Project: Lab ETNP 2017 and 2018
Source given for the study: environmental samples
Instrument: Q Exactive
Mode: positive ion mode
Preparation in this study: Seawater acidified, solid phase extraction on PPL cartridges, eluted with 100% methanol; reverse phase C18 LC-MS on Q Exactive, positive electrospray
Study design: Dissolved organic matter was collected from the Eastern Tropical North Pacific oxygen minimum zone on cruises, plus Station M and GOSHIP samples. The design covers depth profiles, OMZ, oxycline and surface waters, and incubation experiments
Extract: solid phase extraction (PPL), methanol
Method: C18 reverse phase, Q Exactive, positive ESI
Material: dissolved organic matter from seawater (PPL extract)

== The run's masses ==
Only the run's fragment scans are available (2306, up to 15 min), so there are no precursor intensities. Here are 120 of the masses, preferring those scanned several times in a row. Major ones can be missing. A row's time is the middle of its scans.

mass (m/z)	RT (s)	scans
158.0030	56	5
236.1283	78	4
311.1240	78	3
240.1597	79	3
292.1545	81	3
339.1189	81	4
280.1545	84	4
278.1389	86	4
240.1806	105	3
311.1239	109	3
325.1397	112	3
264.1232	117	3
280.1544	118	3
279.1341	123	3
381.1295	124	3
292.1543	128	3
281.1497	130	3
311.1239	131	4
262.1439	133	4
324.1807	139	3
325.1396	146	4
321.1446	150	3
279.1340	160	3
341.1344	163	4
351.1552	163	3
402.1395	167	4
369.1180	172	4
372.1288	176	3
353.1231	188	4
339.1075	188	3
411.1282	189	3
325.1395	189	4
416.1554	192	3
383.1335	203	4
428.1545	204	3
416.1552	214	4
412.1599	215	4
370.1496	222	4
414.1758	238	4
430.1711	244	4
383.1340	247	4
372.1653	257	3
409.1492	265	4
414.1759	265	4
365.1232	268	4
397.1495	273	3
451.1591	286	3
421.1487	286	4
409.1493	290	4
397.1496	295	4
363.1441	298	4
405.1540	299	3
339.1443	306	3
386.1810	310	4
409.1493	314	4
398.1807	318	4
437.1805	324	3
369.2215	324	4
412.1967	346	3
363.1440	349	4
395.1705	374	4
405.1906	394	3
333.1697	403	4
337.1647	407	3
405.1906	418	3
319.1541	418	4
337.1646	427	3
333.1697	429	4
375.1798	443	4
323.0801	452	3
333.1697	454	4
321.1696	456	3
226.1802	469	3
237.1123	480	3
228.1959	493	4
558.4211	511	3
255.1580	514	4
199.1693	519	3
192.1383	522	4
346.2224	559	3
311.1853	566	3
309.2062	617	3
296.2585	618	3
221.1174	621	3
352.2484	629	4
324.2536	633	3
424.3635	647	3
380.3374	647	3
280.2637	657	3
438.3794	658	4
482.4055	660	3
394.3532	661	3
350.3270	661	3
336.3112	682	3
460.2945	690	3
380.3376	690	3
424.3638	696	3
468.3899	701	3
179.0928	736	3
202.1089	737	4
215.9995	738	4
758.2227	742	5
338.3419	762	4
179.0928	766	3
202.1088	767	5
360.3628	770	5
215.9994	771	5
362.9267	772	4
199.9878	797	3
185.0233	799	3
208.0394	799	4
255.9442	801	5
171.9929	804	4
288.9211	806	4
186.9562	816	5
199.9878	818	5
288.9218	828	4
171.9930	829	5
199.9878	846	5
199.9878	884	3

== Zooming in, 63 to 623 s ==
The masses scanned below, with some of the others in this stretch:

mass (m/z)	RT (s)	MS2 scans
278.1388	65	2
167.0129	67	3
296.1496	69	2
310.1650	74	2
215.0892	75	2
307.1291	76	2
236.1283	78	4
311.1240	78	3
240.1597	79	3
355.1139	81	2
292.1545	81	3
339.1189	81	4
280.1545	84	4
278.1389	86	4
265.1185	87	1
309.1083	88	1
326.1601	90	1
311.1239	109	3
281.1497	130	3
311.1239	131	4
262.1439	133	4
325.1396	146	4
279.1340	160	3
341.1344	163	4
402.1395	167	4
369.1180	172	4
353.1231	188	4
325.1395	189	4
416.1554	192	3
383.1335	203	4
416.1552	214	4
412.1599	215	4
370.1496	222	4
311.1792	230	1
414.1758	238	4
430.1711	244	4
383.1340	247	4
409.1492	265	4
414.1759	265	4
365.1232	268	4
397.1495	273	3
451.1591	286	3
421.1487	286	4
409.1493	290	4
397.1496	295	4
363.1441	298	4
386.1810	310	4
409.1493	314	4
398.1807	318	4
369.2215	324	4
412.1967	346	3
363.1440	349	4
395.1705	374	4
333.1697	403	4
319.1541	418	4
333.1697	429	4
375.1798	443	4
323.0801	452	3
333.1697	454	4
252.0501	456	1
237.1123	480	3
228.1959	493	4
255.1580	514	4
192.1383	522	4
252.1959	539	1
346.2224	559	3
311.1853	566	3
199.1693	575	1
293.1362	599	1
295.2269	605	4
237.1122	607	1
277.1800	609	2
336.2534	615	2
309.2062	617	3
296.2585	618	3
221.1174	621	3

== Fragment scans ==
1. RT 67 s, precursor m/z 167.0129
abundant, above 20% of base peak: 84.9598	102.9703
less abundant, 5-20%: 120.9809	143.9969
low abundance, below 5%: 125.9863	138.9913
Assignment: Likely inorganic or metal-containing ion. (p = 0.80)

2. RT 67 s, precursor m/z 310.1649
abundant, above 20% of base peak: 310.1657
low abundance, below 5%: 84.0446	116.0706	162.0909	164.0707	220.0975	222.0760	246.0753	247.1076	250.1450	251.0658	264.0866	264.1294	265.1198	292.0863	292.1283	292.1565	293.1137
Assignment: Best ion formula, uncertain: C16H24NO5+.

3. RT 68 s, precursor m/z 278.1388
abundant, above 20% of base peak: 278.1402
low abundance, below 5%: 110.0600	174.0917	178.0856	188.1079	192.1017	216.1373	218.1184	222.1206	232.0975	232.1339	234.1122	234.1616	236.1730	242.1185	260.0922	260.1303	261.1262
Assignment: Ion C15H20NO4+, likely [M+H]+ of C15H19NO4; structure open.

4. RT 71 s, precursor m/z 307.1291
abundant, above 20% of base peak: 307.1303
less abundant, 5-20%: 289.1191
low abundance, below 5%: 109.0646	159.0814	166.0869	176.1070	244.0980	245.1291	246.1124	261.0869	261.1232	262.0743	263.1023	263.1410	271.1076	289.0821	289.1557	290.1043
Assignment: Ion C15H19N2O5+, likely [M+H]+ of C15H18N2O5; structure open. A better scan would help confirm this. (p = 0.75).
Fragment ions: 109.0646 C7H9O+; 159.0814 C11H11O+; 166.0869 C9H12NO2+; 176.1070 C11H14NO+; 244.0980 C14H14NO3+; 245.1291 C14H17N2O2+; 246.1124 C14H16NO3+; 261.0869 C13H13N2O4+; 261.1232 C14H17N2O3+; 263.1023 C13H15N2O4+; 271.1076 C15H15N2O3+; 289.1191 C15H17N2O4+; 307.1303 C15H19N2O5+ precursor

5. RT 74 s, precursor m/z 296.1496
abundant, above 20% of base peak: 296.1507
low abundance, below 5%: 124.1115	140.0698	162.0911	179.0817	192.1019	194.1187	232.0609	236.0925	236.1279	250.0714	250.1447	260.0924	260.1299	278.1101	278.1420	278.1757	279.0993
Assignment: Best ion formula, uncertain: C15H22NO5+. (p = 0.63).
Fragment ions: 124.1115 C8H14N+; 140.0698 C7H10NO2+; 162.0911 C10H12NO+; 192.1019 C11H14NO2+; 194.1187 C11H16NO2+; 236.0925 C12H14NO4+; 236.1279 C13H18NO3+; 250.1447 C14H20NO3+; 296.1507 C15H22NO5+ precursor

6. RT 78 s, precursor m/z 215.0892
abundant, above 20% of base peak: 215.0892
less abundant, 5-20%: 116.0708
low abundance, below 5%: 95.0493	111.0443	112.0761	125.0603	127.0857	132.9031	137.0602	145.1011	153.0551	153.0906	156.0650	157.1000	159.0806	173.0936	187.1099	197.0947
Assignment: Best ion formula, uncertain: C8H16NaO5+. A better scan would help confirm this.

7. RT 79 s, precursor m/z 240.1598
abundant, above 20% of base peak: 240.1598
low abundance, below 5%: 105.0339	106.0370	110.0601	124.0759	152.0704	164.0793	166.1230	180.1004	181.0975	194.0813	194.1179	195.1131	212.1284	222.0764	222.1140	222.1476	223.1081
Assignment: Ion C13H22NO3+, likely [M+H]+ of C13H21NO3; structure open.

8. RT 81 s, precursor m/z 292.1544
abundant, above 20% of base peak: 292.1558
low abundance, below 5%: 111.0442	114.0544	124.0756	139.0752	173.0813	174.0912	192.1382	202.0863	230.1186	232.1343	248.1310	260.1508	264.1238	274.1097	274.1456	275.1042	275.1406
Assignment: Ion C16H22NO4+, likely [M+H]+ of C16H21NO4; structure open. (p = 0.80).
Fragment ions: 111.0442 C6H7O2+; 114.0544 C5H8NO2+; 124.0756 C7H10NO+; 139.0752 C8H11O2+; 173.0813 C8H13O4+; 174.0912 C11H12NO+; 192.1382 C12H18NO+; 202.0863 C12H12NO2+; 230.1186 C14H16NO2+; 232.1343 C14H18NO2+; 264.1238 C14H18NO4+; 292.1558 C16H22NO4+ precursor

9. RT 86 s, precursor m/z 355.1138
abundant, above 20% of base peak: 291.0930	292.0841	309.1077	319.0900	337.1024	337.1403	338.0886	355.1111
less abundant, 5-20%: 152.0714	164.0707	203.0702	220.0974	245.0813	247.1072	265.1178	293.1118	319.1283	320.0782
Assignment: Ion C15H19N2O8+, likely [M+H]+ of C15H18N2O8; structure open. (p = 0.84).
Fragment ions: 152.0714 C8H10NO2+; 164.0707 C9H10NO2+; 203.0702 C12H11O3+; 220.0974 C12H14NO3+; 245.0813 C14H13O4+; 247.1072 C13H15N2O3+; 265.1178 C13H17N2O4+; 309.1077 C14H17N2O6+; 337.1024 C15H17N2O7+; 355.1111 C15H19N2O8+ precursor

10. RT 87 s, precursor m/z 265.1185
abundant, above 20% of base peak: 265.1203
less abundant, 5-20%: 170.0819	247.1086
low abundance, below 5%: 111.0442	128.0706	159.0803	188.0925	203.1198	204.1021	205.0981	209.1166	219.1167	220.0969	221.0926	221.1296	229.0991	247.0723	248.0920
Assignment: Losses from the precursor: NH3 to 248.0920, H2O to 247.1086, CO2 to 221.1296, C2H4O2 to 205.0981. Small ions: 128.0706 C6H10NO2+, 111.0442 C6H7O2+.

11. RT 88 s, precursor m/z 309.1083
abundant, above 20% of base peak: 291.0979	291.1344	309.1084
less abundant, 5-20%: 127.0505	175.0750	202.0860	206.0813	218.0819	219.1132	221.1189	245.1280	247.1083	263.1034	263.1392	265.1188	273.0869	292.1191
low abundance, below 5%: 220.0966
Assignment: Ion C14H17N2O6+, likely [M+H]+ of C14H16N2O6; structure open. (p = 0.83).
Structure candidates for C14H16N2O6 [M+H]+, most likely first: 0.10 Indicaxanthin, O=C([O-])C1=CC(=CC=[N+]2CCCC2C(=O)O)CC(C(=O)O)N1; 0.90 not listed
Fragment ions: 127.0505 C5H7N2O2+; 175.0750 C11H11O2+; 202.0860 C12H12NO2+; 206.0813 C11H12NO3+; 218.0819 C12H12NO3+; 219.1132 C12H15N2O2+; 220.0966 C12H14NO3+; 247.1083 C13H15N2O3+; 263.1034 C13H15N2O4+; 265.1188 C13H17N2O4+; 273.0869 C14H13N2O4+; 291.0979 C14H15N2O5+; 309.1084 C14H17N2O6+ precursor

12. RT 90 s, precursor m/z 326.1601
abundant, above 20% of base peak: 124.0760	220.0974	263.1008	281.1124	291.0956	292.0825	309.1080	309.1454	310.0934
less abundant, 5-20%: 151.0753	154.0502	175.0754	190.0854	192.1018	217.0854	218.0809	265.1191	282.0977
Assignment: Best ion formula, uncertain: C16H24NO6+.

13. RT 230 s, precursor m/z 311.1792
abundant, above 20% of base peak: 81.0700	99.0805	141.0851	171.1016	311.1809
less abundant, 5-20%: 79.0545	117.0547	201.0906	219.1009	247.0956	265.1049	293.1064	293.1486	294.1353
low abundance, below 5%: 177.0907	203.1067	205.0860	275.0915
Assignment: Small ions: 99.0805 C6H11O+, 81.0700 C6H9+, 79.0545 C6H7+.

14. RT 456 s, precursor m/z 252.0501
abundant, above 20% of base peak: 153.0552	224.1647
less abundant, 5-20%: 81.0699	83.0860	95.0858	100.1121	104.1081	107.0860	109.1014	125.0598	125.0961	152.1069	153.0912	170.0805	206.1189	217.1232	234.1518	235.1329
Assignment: Small ions: 153.0552 C8H9O3+, 125.0598 C7H9O2+.

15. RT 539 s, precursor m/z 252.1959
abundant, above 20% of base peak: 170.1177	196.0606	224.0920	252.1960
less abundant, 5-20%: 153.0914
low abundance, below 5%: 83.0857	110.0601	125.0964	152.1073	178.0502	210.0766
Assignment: Best ion formula, uncertain: C15H26NO2+. (p = 0.82).
Fragment ions: 110.0601 C6H8NO+; 153.0914 C9H13O2+; 170.1177 C9H16NO2+; 252.1960 C15H26NO2+ precursor

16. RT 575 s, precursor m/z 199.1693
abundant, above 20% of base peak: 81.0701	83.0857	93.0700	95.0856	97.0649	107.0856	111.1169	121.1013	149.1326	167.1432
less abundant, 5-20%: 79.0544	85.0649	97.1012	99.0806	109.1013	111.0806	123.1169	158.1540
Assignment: Ion C12H23O2+, likely [M+H]+ of C12H22O2; structure open. (p = 0.73).
Fragment ions: 79.0544 C6H7+; 81.0701 C6H9+; 83.0857 C6H11+; 85.0649 C5H9O+; 93.0700 C7H9+; 95.0856 C7H11+; 97.0649 C6H9O+; 97.1012 C7H13+; 99.0806 C6H11O+; 107.0856 C8H11+; 109.1013 C8H13+; 111.0806 C7H11O+; 111.1169 C8H15+; 121.1013 C9H13+; 123.1169 C9H15+; 149.1326 C11H17+; 167.1432 C11H19O+

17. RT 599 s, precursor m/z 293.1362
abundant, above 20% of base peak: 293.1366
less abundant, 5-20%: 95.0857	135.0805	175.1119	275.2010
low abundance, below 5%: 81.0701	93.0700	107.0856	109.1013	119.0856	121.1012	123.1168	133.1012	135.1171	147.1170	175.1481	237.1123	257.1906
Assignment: The ion is C14H22NaO5+. Another ion of the same compound would help confirm this. (p = 0.97).
Fragment ions: 81.0701 C6H9+; 93.0700 C7H9+; 95.0857 C7H11+; 107.0856 C8H11+; 109.1013 C8H13+; 119.0856 C9H11+; 121.1012 C9H13+; 123.1168 C9H15+; 133.1012 C10H13+; 135.0805 C9H11O+; 135.1171 C10H15+; 147.1170 C11H15+; 175.1119 C12H15O+; 175.1481 C13H19+; 237.1123 C13H17O4+; 293.1366 C14H22NaO5+ precursor

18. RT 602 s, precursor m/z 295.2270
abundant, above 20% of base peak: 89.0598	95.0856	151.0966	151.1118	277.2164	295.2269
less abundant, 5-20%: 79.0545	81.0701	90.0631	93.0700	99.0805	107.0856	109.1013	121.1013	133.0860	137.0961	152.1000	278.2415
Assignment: Ion C18H31O3+, likely [M+H]+ of C18H30O3; structure open. (p = 0.91).
Fragment ions: 79.0545 C6H7+; 81.0701 C6H9+; 93.0700 C7H9+; 95.0856 C7H11+; 99.0805 C6H11O+; 107.0856 C8H11+; 109.1013 C8H13+; 121.1013 C9H13+; 137.0961 C9H13O+; 151.1118 C10H15O+; 277.2164 C18H29O2+; 295.2269 C18H31O3+ precursor

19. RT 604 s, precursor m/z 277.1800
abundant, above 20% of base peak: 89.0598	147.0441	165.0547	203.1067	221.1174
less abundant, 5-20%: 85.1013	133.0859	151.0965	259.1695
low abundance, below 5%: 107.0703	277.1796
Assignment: The ion is C17H25O3+. (p = 1.00).
Fragment ions: 85.1013 C6H13+; 147.0441 C9H7O2+; 165.0547 C9H9O3+; 203.1067 C13H15O2+; 221.1174 C13H17O3+; 259.1695 C17H23O2+; 277.1796 C17H25O3+ precursor

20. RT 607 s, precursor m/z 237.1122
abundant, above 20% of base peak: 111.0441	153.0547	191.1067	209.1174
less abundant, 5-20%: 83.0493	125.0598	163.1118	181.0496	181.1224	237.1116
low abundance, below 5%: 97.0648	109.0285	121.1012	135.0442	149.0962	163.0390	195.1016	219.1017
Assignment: The ion is C13H17O4+. (p = 0.99).
Fragment ions: 83.0493 C5H7O+; 111.0441 C6H7O2+; 125.0598 C7H9O2+; 153.0547 C8H9O3+; 163.1118 C11H15O+; 181.0496 C9H9O4+; 181.1224 C11H17O2+; 191.1067 C12H15O2+; 209.1174 C12H17O3+; 219.1017 C13H15O3+; 237.1116 C13H17O4+ precursor

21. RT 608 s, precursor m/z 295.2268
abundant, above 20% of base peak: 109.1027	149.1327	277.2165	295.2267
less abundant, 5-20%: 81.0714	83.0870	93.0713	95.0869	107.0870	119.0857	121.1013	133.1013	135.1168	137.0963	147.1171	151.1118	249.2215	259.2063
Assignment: The ion is C18H31O3+. (p = 1.00).
Fragment ions: 119.0857 C9H11+; 121.1013 C9H13+; 133.1013 C10H13+; 135.1168 C10H15+; 137.0963 C9H13O+; 147.1171 C11H15+; 149.1327 C11H17+; 151.1118 C10H15O+; 249.2215 C17H29O+; 259.2063 C18H27O+; 277.2165 C18H29O2+; 295.2267 C18H31O3+ precursor

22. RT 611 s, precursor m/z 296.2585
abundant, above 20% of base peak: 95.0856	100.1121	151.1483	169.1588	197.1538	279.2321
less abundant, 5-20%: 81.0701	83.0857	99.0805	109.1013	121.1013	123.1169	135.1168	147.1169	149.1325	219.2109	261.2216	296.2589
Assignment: The ion is C18H34NO2+. (p = 0.98).
Fragment ions: 81.0701 C6H9+; 83.0857 C6H11+; 95.0856 C7H11+; 99.0805 C6H11O+; 100.1121 C6H14N+; 109.1013 C8H13+; 121.1013 C9H13+; 123.1169 C9H15+; 135.1168 C10H15+; 147.1169 C11H15+; 149.1325 C11H17+; 151.1483 C11H19+; 169.1588 C11H21O+; 197.1538 C12H21O2+; 219.2109 C16H27+; 261.2216 C18H29O+; 279.2321 C18H31O2+; 296.2589 C18H34NO2+ precursor

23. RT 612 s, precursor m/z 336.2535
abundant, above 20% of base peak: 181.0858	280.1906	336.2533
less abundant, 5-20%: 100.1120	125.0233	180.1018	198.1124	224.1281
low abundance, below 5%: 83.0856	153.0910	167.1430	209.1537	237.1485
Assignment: Ion C20H34NO3+, likely [M+H]+ of C20H33NO3; structure open. (p = 0.97).
Fragment ions: 100.1120 C6H14N+; 125.0233 C6H5O3+; 153.0910 C9H13O2+; 167.1430 C11H19O+; 180.1018 C10H14NO2+; 181.0858 C10H13O3+; 198.1124 C10H16NO3+; 224.1281 C12H18NO3+; 280.1906 C16H26NO3+; 336.2533 C20H34NO3+ precursor

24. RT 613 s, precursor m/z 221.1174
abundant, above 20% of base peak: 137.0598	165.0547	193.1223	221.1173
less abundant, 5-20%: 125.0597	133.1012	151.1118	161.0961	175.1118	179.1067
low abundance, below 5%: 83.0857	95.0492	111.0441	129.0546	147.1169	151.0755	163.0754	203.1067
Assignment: The ion is C13H17O3+. (p = 1.00).
Fragment ions: 83.0857 C6H11+; 95.0492 C6H7O+; 111.0441 C6H7O2+; 125.0597 C7H9O2+; 129.0546 C6H9O3+; 133.1012 C10H13+; 137.0598 C8H9O2+; 147.1169 C11H15+; 151.0755 C9H11O2+; 151.1118 C10H15O+; 161.0961 C11H13O+; 163.0754 C10H11O2+; 165.0547 C9H9O3+; 175.1118 C12H15O+; 179.1067 C11H15O2+; 193.1223 C12H17O2+; 203.1067 C13H15O2+; 221.1173 C13H17O3+ precursor

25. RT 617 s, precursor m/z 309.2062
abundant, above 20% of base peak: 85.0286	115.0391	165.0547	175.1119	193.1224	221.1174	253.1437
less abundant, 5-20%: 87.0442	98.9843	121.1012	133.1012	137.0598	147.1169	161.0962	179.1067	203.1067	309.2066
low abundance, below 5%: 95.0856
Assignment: Ion C18H29O4+, likely [M+H]+ of C18H28O4; structure open. (p = 0.82).
Fragment ions: 85.0286 C4H5O2+; 87.0442 C4H7O2+; 95.0856 C7H11+; 115.0391 C5H7O3+; 121.1012 C9H13+; 133.1012 C10H13+; 137.0598 C8H9O2+; 147.1169 C11H15+; 161.0962 C11H13O+; 165.0547 C9H9O3+; 175.1119 C12H15O+; 179.1067 C11H15O2+; 193.1224 C12H17O2+; 221.1174 C13H17O3+; 253.1437 C14H21O4+; 309.2066 C18H29O4+ precursor

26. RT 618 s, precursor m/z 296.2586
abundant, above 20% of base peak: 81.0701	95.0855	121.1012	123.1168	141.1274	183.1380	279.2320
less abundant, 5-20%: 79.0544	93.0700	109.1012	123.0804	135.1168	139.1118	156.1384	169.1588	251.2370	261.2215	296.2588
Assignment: The ion is C18H34NO2+. (p = 1.00).
Fragment ions: 79.0544 C6H7+; 81.0701 C6H9+; 93.0700 C7H9+; 95.0855 C7H11+; 109.1012 C8H13+; 121.1012 C9H13+; 123.0804 C8H11O+; 123.1168 C9H15+; 135.1168 C10H15+; 139.1118 C9H15O+; 141.1274 C9H17O+; 156.1384 C9H18NO+; 169.1588 C11H21O+; 183.1380 C11H19O2+; 251.2370 C17H31O+; 261.2215 C18H29O+; 279.2320 C18H31O2+; 296.2588 C18H34NO2+ precursor

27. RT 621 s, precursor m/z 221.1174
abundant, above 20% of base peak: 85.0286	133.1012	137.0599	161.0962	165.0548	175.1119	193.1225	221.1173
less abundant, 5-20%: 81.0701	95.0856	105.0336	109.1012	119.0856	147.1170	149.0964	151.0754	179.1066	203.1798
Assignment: The ion is C13H17O3+. (p = 1.00).
Fragment ions: 81.0701 C6H9+; 85.0286 C4H5O2+; 95.0856 C7H11+; 105.0336 C7H5O+; 109.1012 C8H13+; 119.0856 C9H11+; 133.1012 C10H13+; 137.0599 C8H9O2+; 147.1170 C11H15+; 149.0964 C10H13O+; 151.0754 C9H11O2+; 161.0962 C11H13O+; 165.0548 C9H9O3+; 175.1119 C12H15O+; 179.1066 C11H15O2+; 193.1225 C12H17O2+; 221.1173 C13H17O3+ precursor

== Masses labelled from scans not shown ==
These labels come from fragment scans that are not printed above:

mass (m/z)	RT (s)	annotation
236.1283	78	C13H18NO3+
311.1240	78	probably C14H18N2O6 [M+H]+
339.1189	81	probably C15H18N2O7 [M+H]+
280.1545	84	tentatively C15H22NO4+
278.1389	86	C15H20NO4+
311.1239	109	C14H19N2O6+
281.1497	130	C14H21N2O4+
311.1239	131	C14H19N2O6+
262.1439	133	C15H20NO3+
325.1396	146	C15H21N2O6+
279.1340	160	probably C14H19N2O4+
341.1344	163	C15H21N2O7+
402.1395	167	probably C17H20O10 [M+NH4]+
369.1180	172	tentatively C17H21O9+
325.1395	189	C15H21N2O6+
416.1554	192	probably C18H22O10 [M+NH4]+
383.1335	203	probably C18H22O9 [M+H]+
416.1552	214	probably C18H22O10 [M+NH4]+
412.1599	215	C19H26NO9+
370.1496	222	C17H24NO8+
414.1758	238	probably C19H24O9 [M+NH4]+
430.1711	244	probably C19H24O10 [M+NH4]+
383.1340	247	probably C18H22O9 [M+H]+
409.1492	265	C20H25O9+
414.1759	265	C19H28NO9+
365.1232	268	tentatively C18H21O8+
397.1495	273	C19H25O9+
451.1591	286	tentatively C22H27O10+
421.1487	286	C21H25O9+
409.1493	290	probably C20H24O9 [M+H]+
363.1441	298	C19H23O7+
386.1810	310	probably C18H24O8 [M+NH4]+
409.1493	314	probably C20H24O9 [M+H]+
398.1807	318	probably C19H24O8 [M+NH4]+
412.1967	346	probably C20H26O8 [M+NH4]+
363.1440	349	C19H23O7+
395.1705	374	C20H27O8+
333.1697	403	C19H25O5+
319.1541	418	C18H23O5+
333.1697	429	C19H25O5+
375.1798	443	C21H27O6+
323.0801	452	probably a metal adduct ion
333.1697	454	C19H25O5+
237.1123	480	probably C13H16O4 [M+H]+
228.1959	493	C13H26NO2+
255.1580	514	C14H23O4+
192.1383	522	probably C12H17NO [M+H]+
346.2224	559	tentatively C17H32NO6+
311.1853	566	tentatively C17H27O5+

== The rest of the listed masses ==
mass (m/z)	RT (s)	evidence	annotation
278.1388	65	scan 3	probably C15H19NO4 [M+H]+
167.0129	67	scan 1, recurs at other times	probably an inorganic or metal-containing ion (perhaps background, or a peak's tail)
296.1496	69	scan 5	tentatively C15H22NO5+
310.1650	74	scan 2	tentatively C16H24NO5+
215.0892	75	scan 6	tentatively C8H16NaO5+
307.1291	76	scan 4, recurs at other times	probably C15H18N2O5 [M+H]+ (perhaps background, or a peak's tail)
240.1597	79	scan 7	probably C13H21NO3 [M+H]+
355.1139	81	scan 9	probably C15H18N2O8 [M+H]+
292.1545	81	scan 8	probably C16H21NO4 [M+H]+
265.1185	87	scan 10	unknown
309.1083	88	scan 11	probably C14H16N2O6 [M+H]+
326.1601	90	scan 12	tentatively C16H24NO6+
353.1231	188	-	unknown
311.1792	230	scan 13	unknown
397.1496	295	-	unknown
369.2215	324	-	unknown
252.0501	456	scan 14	unknown
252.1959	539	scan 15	tentatively C15H26NO2+
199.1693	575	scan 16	probably C12H22O2 [M+H]+
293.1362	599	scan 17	probably C14H22NaO5+
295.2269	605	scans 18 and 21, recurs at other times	probably C18H30O3 [M+H]+ (perhaps background, or a peak's tail)
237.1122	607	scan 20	C13H17O4+
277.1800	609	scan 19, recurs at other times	C17H25O3+ (perhaps background, or a peak's tail)
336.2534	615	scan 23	probably C20H33NO3 [M+H]+
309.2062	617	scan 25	probably C18H28O4 [M+H]+
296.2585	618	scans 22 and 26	C18H34NO2+
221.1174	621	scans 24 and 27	C13H17O3+